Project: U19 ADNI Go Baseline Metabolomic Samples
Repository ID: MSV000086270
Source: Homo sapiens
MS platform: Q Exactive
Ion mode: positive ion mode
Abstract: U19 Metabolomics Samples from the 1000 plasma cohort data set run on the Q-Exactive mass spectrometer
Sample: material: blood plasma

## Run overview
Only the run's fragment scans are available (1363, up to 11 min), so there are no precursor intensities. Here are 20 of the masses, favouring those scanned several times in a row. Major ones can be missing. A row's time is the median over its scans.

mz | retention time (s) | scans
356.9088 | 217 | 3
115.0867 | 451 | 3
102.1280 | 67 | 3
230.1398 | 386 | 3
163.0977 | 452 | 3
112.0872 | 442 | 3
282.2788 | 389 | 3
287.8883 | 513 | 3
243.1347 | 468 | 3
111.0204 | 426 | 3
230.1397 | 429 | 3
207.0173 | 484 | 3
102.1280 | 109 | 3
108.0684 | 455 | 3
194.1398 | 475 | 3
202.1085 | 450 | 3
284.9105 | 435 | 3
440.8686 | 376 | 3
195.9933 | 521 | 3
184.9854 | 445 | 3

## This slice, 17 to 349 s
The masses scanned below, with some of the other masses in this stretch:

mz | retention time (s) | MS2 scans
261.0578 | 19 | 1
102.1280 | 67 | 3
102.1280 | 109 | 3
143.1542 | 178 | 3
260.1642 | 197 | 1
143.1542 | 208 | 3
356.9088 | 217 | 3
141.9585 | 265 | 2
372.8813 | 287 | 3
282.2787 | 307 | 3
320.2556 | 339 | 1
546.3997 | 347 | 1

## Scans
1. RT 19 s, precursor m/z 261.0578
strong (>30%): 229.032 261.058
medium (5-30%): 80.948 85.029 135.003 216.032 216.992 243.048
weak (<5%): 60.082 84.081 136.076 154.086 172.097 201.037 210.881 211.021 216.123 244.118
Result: Likely formula C8H14O8 ([M+Na]+, ion C8H14NaO8+). Confidence 0.90.

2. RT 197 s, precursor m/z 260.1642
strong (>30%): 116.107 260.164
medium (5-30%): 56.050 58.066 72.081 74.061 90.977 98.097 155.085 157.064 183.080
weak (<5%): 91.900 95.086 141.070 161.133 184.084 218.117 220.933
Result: Likely formula C16H21NO2 ([M+H]+, ion C16H22NO2+). Confidence 0.98. Likely class: Naphthalenes.

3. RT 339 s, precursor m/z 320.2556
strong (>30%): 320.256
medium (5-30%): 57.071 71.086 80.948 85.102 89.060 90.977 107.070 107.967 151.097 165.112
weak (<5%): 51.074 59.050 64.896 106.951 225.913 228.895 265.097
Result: The ion is C18H35NNaO2+. This ion alone may not settle the call. Confidence 0.98.

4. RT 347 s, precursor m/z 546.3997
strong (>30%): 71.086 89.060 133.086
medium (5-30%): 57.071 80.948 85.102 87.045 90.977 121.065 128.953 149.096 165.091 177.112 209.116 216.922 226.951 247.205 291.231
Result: Likely formula C29H52O8 ([M+NH4]+, ion C29H56NO8+). Confidence 0.96. Likely class: Phenol ethers.
Ranked candidates for C29H52O8 [M+NH4]+: 49% CCCCCCCCCc1ccc(OCCOCCOCCOCCOCCOCCOCCO)cc1; 6% CCCCCCC(C)(C)c1ccc(OCCOCCOCCOCCOCCOCCOCCO)cc1; 5% CCC(C)CCC(CC)c1ccc(OCCOCCOCCOCCOCCOCCOCCO)cc1; 3% CC(C)CCCCCCc1ccc(OCCOCCOCCOCCOCCOCCOCCO)cc1; 37% not listed

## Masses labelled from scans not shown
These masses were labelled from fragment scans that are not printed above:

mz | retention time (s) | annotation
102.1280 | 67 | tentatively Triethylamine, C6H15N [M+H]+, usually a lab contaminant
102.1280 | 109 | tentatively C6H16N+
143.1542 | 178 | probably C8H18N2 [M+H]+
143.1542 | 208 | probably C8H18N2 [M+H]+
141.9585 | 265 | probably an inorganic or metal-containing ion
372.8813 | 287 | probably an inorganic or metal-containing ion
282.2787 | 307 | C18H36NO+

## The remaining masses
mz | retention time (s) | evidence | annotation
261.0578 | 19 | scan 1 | probably C8H14O8 [M+Na]+
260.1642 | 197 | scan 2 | probably C16H21NO2 [M+H]+
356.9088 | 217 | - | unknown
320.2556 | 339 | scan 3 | probably C18H35NNaO2+
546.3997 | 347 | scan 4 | probably C29H52O8 [M+NH4]+